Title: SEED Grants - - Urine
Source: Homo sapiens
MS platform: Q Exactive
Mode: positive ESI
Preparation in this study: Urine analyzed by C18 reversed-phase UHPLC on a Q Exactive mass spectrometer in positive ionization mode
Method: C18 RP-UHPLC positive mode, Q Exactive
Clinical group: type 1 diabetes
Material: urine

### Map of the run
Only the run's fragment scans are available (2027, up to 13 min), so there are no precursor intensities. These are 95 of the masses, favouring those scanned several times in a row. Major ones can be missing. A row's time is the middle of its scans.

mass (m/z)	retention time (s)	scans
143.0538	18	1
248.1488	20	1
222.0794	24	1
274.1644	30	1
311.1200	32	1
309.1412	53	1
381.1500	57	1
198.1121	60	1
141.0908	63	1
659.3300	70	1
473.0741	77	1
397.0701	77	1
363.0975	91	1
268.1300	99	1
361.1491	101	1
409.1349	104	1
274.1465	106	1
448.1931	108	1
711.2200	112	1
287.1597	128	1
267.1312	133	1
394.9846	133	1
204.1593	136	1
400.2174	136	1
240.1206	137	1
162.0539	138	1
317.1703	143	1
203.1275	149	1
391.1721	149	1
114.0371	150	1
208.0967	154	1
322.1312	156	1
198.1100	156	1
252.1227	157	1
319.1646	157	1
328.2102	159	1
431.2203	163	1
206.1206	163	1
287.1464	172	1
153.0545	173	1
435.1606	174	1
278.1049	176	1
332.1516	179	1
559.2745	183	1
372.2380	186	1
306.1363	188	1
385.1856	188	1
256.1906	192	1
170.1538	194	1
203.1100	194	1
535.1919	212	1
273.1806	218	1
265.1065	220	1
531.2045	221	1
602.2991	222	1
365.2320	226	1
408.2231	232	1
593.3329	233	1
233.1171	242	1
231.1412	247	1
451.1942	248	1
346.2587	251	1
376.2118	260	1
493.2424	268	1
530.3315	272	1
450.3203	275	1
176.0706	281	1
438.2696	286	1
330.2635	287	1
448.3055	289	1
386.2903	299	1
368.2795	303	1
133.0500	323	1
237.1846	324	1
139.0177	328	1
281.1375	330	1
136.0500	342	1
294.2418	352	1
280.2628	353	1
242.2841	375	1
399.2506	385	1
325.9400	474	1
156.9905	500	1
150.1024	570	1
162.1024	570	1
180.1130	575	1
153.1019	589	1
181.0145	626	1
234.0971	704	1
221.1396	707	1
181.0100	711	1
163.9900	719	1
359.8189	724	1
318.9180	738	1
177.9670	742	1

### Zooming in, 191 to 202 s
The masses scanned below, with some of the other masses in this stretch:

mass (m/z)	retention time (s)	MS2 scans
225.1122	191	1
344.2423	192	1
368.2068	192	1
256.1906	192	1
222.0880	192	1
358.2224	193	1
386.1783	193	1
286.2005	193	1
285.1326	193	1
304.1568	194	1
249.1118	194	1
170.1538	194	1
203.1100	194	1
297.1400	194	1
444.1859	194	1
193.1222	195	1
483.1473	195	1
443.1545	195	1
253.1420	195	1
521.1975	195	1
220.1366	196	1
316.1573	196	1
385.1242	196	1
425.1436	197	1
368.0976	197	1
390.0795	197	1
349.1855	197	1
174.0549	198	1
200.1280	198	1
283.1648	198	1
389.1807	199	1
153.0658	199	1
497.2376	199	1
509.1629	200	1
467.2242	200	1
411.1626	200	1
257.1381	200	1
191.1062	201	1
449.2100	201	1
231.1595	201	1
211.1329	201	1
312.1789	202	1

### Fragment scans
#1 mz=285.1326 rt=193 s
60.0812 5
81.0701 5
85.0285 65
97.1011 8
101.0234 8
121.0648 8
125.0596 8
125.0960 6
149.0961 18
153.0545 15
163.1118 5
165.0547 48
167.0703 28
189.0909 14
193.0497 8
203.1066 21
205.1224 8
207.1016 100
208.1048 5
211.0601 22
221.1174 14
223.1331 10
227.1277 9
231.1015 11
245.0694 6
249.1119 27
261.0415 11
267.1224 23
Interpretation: Likely formula C14H20O6 ([M+H]+, ion C14H21O6+). (p = 0.99).
Assigned peaks: 81.0701: C6H9+ | 85.0285: C4H5O2+ | 97.1011: C7H13+ | 101.0234: C4H5O3+ | 121.0648: C8H9O+ | 125.0596: C7H9O2+ | 125.0960: C8H13O+ | 149.0961: C10H13O+ | 153.0545: C8H9O3+ | 163.1118: C11H15O+ | 165.0547: C9H9O3+ | 167.0703: C9H11O3+ | 189.0909: C12H13O2+ | 203.1066: C13H15O2+ | 205.1224: C13H17O2+ (CH4O4 lost) | 207.1016: C12H15O3+ (C2H6O3 lost) | 211.0601: C10H11O5+ (C4H10O lost) | 221.1174: C13H17O3+ (CH2O2 + H2O lost) | 223.1331: C13H19O3+ (CH2O3 lost) | 227.1277: C12H19O4+ (C2H2O2 lost) | 231.1015: C14H15O3+ (3 H2O lost) | 249.1119: C14H17O4+ (2 H2O lost) | 267.1224: C14H19O5+ (H2O lost)
Chance of each structure for C14H20O6 [M+H]+: Cc1c(CCCC(C)O)oc(CCC(=O)O)c1C(=O)O: 21% | none of these: 79%

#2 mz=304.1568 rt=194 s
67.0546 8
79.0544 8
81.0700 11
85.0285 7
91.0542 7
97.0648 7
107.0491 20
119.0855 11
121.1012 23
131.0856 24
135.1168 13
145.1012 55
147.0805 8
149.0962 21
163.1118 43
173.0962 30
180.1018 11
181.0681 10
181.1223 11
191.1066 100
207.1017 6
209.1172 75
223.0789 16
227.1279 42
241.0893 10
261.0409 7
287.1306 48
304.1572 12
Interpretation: Level 4: C14H26NO4S+.
Assigned peaks: 67.0546: C5H7+ | 79.0544: C6H7+ | 81.0700: C6H9+ | 85.0285: C4H5O2+ | 91.0542: C7H7+ | 97.0648: C6H9O+ | 107.0491: C7H7O+ | 119.0855: C9H11+ | 121.1012: C9H13+ | 131.0856: C10H11+ | 135.1168: C10H15+ | 145.1012: C11H13+ | 147.0805: C10H11O+ | 149.0962: C10H13O+ | 163.1118: C11H15O+ | 173.0962: C12H13O+ | 180.1018: C10H14NO2+ | 181.1223: C11H17O2+ | 191.1066: C12H15O2+ | 207.1017: C12H15O3+ | 209.1172: C12H17O3+ | 223.0789: C12H15O2S+ | 227.1279: C12H19O4+ (C2H7NS lost) | 241.0893: C12H17O3S+ | 287.1306: C14H23O4S+ (NH3 lost) | 304.1572: precursor

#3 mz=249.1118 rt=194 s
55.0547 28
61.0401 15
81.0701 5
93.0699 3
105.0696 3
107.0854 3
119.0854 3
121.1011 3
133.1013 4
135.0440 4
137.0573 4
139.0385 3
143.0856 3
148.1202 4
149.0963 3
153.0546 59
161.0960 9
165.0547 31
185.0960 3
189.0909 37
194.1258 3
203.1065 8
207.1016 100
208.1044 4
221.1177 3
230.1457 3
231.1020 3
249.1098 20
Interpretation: Appears at about the same time as scan 1, and the two masses fit one molecule, C14H20O6, as [M+H]+ there and [M+H-2H2O]+ here. That would make the ion C14H17O4+.
Assigned peaks: 55.0547: C4H7+ | 81.0701: C6H9+ | 133.1013: C10H13+ | 153.0546: C8H9O3+ (C6H8O lost) | 161.0960: C11H13O+ (C3H4O3 lost) | 165.0547: C9H9O3+ (C5H8O lost) | 189.0909: C12H13O2+ (C2H4O2 lost) | 203.1065: C13H15O2+ (CH2O2 lost) | 207.1016: C12H15O3+ (C2H2O lost) | 249.1098: precursor

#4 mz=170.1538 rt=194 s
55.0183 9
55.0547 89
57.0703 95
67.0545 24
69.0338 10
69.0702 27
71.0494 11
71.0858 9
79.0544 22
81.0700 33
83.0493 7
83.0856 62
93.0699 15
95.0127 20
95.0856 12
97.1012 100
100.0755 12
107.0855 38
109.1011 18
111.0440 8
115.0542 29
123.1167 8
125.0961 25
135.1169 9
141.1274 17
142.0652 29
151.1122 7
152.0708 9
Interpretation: Likely formula C10H19NO ([M+H]+, ion C10H20NO+). (p = 0.84).
Assigned peaks: 55.0183: C3H3O+ | 55.0547: C4H7+ | 57.0703: C4H9+ | 67.0545: C5H7+ | 69.0338: C4H5O+ | 69.0702: C5H9+ | 71.0494: C4H7O+ (C6H13N lost) | 71.0858: C5H11+ (C5H9NO lost) | 79.0544: C6H7+ | 81.0700: C6H9+ (C4H11NO lost) | 83.0493: C5H7O+ (C5H13N lost) | 83.0856: C6H11+ (C4H9NO lost) | 93.0699: C7H9+ | 95.0856: C7H11+ (C3H9NO lost) | 97.1012: C7H13+ (C3H7NO lost) | 100.0755: C5H10NO+ (C5H10 lost) | 107.0855: C8H11+ | 109.1011: C8H13+ (C2H7NO lost) | 123.1167: C9H15+ (CH5NO lost) | 125.0961: C8H13O+ (C2H7N lost) | 135.1169: C10H15+ (H2O + NH3 lost) | 141.1274: C9H17O+ (CH3N lost)

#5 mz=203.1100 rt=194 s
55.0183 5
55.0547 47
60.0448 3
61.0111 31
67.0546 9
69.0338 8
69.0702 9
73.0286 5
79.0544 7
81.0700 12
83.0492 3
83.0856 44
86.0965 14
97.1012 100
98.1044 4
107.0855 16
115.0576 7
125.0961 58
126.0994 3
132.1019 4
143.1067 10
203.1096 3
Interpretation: Small ions: 143.1067 C8H15O2+, 125.0961 C8H13O+, 97.1012 C7H13+, 83.0856 C6H11+, 81.0700 C6H9+, 73.0286 C3H5O2+, 69.0702 C5H9+, 69.0338 C4H5O+, 67.0546 C5H7+, 55.0547 C4H7+. Formula: undetermined. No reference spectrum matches.

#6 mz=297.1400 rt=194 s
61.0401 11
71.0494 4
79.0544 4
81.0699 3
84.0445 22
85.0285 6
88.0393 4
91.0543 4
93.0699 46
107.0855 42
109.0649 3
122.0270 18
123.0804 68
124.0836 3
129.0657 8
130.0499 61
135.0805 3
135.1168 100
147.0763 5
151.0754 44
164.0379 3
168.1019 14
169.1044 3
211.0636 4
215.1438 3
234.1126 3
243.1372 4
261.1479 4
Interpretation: Small ions: 147.0763 C5H11N2O3+, 130.0499 C5H8NO3+, 129.0657 C5H9N2O2+, 107.0855 C8H11+, 93.0699 C7H9+, 85.0285 C4H5O2+, 84.0445 C4H6NO+. Often a marker: 84.0445 (glutamate or glutamine fragment); isomers are possible. Formula: undetermined. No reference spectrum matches.

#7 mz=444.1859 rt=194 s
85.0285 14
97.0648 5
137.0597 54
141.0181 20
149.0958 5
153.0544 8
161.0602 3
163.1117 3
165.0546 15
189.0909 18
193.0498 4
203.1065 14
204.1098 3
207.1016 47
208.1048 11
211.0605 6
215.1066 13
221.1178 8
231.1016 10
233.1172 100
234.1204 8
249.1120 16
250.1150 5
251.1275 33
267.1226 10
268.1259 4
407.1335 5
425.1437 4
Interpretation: Likely formula C20H26O10 ([M+NH4]+, ion C20H30NO10+). (p = 0.96).
Assigned peaks: 85.0285: C4H5O2+ | 97.0648: C6H9O+ | 137.0597: C8H9O2+ | 141.0181: C6H5O4+ | 149.0958: C10H13O+ | 153.0544: C8H9O3+ | 165.0546: C9H9O3+ | 189.0909: C12H13O2+ | 203.1065: C13H15O2+ | 207.1016: C12H15O3+ | 211.0605: C10H11O5+ | 215.1066: C14H15O2+ | 221.1178: C13H17O3+ | 231.1016: C14H15O3+ | 233.1172: C14H17O3+ | 249.1120: C14H17O4+ | 251.1275: C14H19O4+ | 267.1226: C14H19O5+
Chance of each structure for C20H26O10 [M+NH4]+: delta-CEHC glucuronide, Cc1cc(OC2OC(C(=O)O)C(O)C(O)C2O)cc2c1OC(C)(CCC(=O)O)CC2: 13% | none of these: 87%

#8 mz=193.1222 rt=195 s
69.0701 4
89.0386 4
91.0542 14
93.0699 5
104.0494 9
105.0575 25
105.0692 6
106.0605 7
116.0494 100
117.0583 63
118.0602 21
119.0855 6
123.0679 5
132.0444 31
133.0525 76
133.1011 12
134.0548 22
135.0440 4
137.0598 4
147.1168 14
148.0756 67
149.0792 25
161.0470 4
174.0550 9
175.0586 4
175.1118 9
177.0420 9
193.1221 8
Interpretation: Ion formula C12H17O2+; adduct and structure open. Some main peaks are unassigned, so the spectrum may be mixed.

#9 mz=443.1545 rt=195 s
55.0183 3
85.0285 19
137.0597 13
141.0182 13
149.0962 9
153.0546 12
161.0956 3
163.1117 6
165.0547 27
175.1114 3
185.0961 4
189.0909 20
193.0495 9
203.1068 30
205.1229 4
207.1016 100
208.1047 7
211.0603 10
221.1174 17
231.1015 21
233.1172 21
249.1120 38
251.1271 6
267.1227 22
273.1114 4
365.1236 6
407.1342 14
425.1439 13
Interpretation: Ion formula C20H27O11+; adduct and structure open. (p = 0.99).
Assigned peaks: 85.0285: C4H5O2+ | 137.0597: C8H9O2+ | 141.0182: C6H5O4+ | 149.0962: C10H13O+ | 153.0546: C8H9O3+ | 163.1117: C11H15O+ | 165.0547: C9H9O3+ | 189.0909: C12H13O2+ | 193.0495: C10H9O4+ | 203.1068: C13H15O2+ | 207.1016: C12H15O3+ | 211.0603: C10H11O5+ | 221.1174: C13H17O3+ | 231.1015: C14H15O3+ | 233.1172: C14H17O3+ | 249.1120: C14H17O4+ | 251.1271: C14H19O4+ | 267.1227: C14H19O5+ | 365.1236: C18H21O8+ (C2H6O3 lost) | 407.1342: C20H23O9+ (2 H2O lost) | 425.1439: C20H25O10+ (H2O lost)

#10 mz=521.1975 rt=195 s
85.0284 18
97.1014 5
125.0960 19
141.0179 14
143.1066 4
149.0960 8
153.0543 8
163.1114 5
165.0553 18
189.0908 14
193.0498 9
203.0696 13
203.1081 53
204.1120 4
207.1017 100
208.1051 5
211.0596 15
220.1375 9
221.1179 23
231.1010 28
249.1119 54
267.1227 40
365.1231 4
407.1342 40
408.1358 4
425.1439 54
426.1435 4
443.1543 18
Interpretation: Small ions: 149.0960 C10H13O+, 125.0960 C8H13O+, 97.1014 C7H13+, 85.0284 C4H5O2+. Formula: undetermined. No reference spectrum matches.

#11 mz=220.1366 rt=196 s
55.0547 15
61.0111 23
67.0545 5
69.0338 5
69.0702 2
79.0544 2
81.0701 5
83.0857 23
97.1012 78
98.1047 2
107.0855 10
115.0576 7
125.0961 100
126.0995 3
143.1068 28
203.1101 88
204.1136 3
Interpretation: Ion formula C10H22NO2S+; adduct and structure open. (p = 0.96).
Assigned peaks: 55.0547: C4H7+ | 61.0111: C2H5S+ | 67.0545: C5H7+ | 69.0338: C4H5O+ | 81.0701: C6H9+ | 83.0857: C6H11+ | 97.1012: C7H13+ | 107.0855: C8H11+ | 115.0576: C6H11S+ | 125.0961: C8H13O+ | 143.1068: C8H15O2+ (C2H7NS lost) | 203.1101: C10H19O2S+ (NH3 lost)

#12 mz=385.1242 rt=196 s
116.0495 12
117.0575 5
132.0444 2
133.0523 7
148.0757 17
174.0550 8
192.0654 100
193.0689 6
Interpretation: Likely formula C16H17NO9 ([M+NH4]+, ion C16H21N2O9+). (p = 0.99). Class: Organooxygen compounds.
Assigned peaks: 116.0495: C8H6N+ | 148.0757: C9H10NO+ | 174.0550: C10H8NO2+ | 192.0654: C10H10NO3+
Chance of each structure for C16H17NO9 [M+NH4]+: COn1cc(C(=O)OC2OC(C(=O)O)C(O)C(O)C2O)c2ccccc21 (in silico): 12% | none of these: 88%

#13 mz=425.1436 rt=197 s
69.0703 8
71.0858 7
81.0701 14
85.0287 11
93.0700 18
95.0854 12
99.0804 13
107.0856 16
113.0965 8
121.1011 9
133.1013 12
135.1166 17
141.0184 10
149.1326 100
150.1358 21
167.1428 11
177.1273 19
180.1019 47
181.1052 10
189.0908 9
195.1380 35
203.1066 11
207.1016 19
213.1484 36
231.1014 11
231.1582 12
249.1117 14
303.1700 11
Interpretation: Best ion formula, uncertain: C20H25O10+. (p = 0.63).
Assigned peaks: 69.0703: C5H9+ | 71.0858: C5H11+ | 81.0701: C6H9+ | 85.0287: C4H5O2+ | 93.0700: C7H9+ | 95.0854: C7H11+ | 99.0804: C6H11O+ | 107.0856: C8H11+ | 113.0965: C7H13O+ | 121.1011: C9H13+ | 133.1013: C10H13+ | 135.1166: C10H15+ | 141.0184: C6H5O4+ | 149.1326: C11H17+ | 167.1428: C11H19O+ | 177.1273: C12H17O+ | 189.0908: C12H13O2+ | 195.1380: C12H19O2+ | 203.1066: C13H15O2+ | 207.1016: C12H15O3+ | 213.1484: C12H21O3+ | 231.1014: C14H15O3+ | 249.1117: C14H17O4+

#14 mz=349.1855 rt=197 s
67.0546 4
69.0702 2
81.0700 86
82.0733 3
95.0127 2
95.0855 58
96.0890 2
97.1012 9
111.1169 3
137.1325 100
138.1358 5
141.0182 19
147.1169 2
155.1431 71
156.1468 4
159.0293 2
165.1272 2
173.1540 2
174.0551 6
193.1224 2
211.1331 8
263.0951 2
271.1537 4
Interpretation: Likely formula C16H28O8 ([M+H]+, ion C16H29O8+). (p = 0.86).
Assigned peaks: 81.0700: C6H9+ | 95.0855: C7H11+ | 97.1012: C7H13+ | 137.1325: C10H17+ | 141.0182: C6H5O4+ | 155.1431: C10H19O+ | 211.1331: C12H19O3+ | 271.1537: C14H23O5+ (C2H6O3 lost)

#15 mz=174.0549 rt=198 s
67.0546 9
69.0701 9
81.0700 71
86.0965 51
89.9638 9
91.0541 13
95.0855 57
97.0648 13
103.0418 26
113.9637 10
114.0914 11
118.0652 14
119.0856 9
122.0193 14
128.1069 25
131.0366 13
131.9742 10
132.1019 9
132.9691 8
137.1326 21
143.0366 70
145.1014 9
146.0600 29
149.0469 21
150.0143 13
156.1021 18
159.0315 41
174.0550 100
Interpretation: Ion formula C10H8NO2+; adduct and structure open.

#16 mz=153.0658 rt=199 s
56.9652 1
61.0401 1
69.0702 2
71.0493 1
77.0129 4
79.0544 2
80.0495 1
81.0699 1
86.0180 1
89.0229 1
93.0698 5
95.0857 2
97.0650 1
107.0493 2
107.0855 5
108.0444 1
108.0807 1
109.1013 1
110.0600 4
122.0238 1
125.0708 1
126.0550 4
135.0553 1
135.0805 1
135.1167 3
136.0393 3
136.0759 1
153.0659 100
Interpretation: Ion formula C7H9N2O2+; adduct and structure open. A better scan would help confirm this. (p = 0.96).
Assigned peaks: 69.0702: C5H9+ (C2N2O2 lost) | 71.0493: C4H7O+ (C3H2N2O lost) | 77.0129: C4HN2+ (C3H8O2 lost) | 79.0544: C6H7+ (CH2N2O2 lost) | 80.0495: C5H6N+ (C2H3NO2 lost) | 81.0699: C6H9+ (CN2O2 lost) | 97.0650: C6H9O+ (CN2O lost) | 108.0444: C6H6NO+ (CH3NO lost) | 110.0600: C6H8NO+ (HNCO lost) | 122.0238: C6H4NO2+ (CH5N lost) | 125.0708: C6H9N2O+ (CO lost) | 126.0550: C6H8NO2+ (HCN lost) | 135.0553: C7H7N2O+ (H2O lost) | 136.0393: C7H6NO2+ (NH3 lost) | 153.0659: precursor

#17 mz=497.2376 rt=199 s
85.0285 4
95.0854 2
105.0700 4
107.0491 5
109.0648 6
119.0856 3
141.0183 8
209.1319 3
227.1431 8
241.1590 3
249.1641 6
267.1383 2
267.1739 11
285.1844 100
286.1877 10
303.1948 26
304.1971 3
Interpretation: Likely formula C25H36O10 ([M+H]+, ion C25H37O10+). (p = 0.84).
Assigned peaks: 107.0491: C7H7O+ | 109.0648: C7H9O+ | 141.0183: C6H5O4+ | 227.1431: C16H19O+ | 249.1641: C19H21+ | 267.1739: C19H23O+ | 285.1844: C19H25O2+ | 303.1948: C19H27O3+

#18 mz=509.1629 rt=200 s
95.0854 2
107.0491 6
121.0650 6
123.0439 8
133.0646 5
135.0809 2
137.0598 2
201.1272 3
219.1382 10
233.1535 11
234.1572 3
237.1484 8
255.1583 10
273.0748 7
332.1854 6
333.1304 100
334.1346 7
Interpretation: Losses from the precursor: C6H8O6 to 333.1304. Small ions: 123.0439 C7H7O2+, 121.0650 C8H9O+, 107.0491 C7H7O+. Formula: undetermined. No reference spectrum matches.

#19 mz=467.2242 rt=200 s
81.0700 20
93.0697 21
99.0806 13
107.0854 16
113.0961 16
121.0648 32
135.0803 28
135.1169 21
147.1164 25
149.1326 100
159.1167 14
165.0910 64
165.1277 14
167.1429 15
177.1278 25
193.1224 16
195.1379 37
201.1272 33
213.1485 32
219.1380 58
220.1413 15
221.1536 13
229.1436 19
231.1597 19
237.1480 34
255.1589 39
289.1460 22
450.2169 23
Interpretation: Small ions: 165.1277 C11H17O+, 159.1167 C12H15+, 149.1326 C11H17+, 147.1164 C11H15+, 135.1169 C10H15+, 135.0803 C9H11O+, 121.0648 C8H9O+, 113.0961 C7H13O+, 107.0854 C8H11+, 99.0806 C6H11O+, 93.0697 C7H9+, 81.0700 C6H9+. Tentative formulas, best first: C19H35N2O11+ 0.16; C28H35O4S+ 0.16. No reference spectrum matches.

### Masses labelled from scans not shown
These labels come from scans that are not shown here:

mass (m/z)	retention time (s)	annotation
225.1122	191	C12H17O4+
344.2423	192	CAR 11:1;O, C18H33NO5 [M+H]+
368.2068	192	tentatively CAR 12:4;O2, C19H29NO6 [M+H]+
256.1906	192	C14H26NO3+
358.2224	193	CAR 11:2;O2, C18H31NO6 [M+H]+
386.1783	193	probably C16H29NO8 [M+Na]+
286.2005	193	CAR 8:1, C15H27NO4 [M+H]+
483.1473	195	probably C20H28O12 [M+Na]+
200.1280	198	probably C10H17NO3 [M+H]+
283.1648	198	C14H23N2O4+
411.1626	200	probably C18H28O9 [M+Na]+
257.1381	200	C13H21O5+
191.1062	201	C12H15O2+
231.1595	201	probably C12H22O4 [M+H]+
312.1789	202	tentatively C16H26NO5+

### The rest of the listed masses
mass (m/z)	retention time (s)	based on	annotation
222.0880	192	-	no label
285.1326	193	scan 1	probably C14H20O6 [M+H]+
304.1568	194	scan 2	C14H26NO4S+
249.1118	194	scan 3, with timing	probably [M+H-2H2O]+ of the molecule that gives 285.1326 (C14H20O6)
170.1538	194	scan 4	probably C10H19NO [M+H]+
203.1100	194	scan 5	no label
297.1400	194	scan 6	no label
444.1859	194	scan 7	probably C20H26O10 [M+NH4]+
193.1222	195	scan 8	probably C12H17O2+ (the spectrum may be mixed)
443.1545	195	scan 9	C20H27O11+
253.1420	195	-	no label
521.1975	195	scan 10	no label
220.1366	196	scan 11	C10H22NO2S+
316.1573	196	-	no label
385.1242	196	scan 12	probably C16H17NO9 [M+NH4]+
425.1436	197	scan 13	tentatively C20H25O10+
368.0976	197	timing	probably [M+H]+ of the molecule that gives 385.1242 (C16H17NO9)
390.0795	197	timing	probably [M+Na]+ of the molecule that gives 385.1242 (C16H17NO9)
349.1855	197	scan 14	probably C16H28O8 [M+H]+
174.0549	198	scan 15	probably C10H8NO2+
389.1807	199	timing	probably [M+H]+ of the molecule that gives 411.1626 (C18H28O9)
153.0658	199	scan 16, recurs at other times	probably C7H9N2O2+ (perhaps background, or a peak's tail)
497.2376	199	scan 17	probably C25H36O10 [M+H]+
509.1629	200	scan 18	no label
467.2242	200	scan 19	no label
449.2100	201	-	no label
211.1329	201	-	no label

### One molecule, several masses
- At 193 s, 2 masses probably come from one molecule, C14H20O6: 285.1326 [M+H]+ and 249.1118 [M+H-2H2O]+.
- At 196 s, 3 masses probably come from one molecule, C16H17NO9: 385.1242 [M+NH4]+, 368.0976 [M+H]+ and 390.0795 [M+Na]+.
- At 200 s, 2 masses probably come from one molecule, C18H28O9: 411.1626 [M+Na]+ and 389.1807 [M+H]+.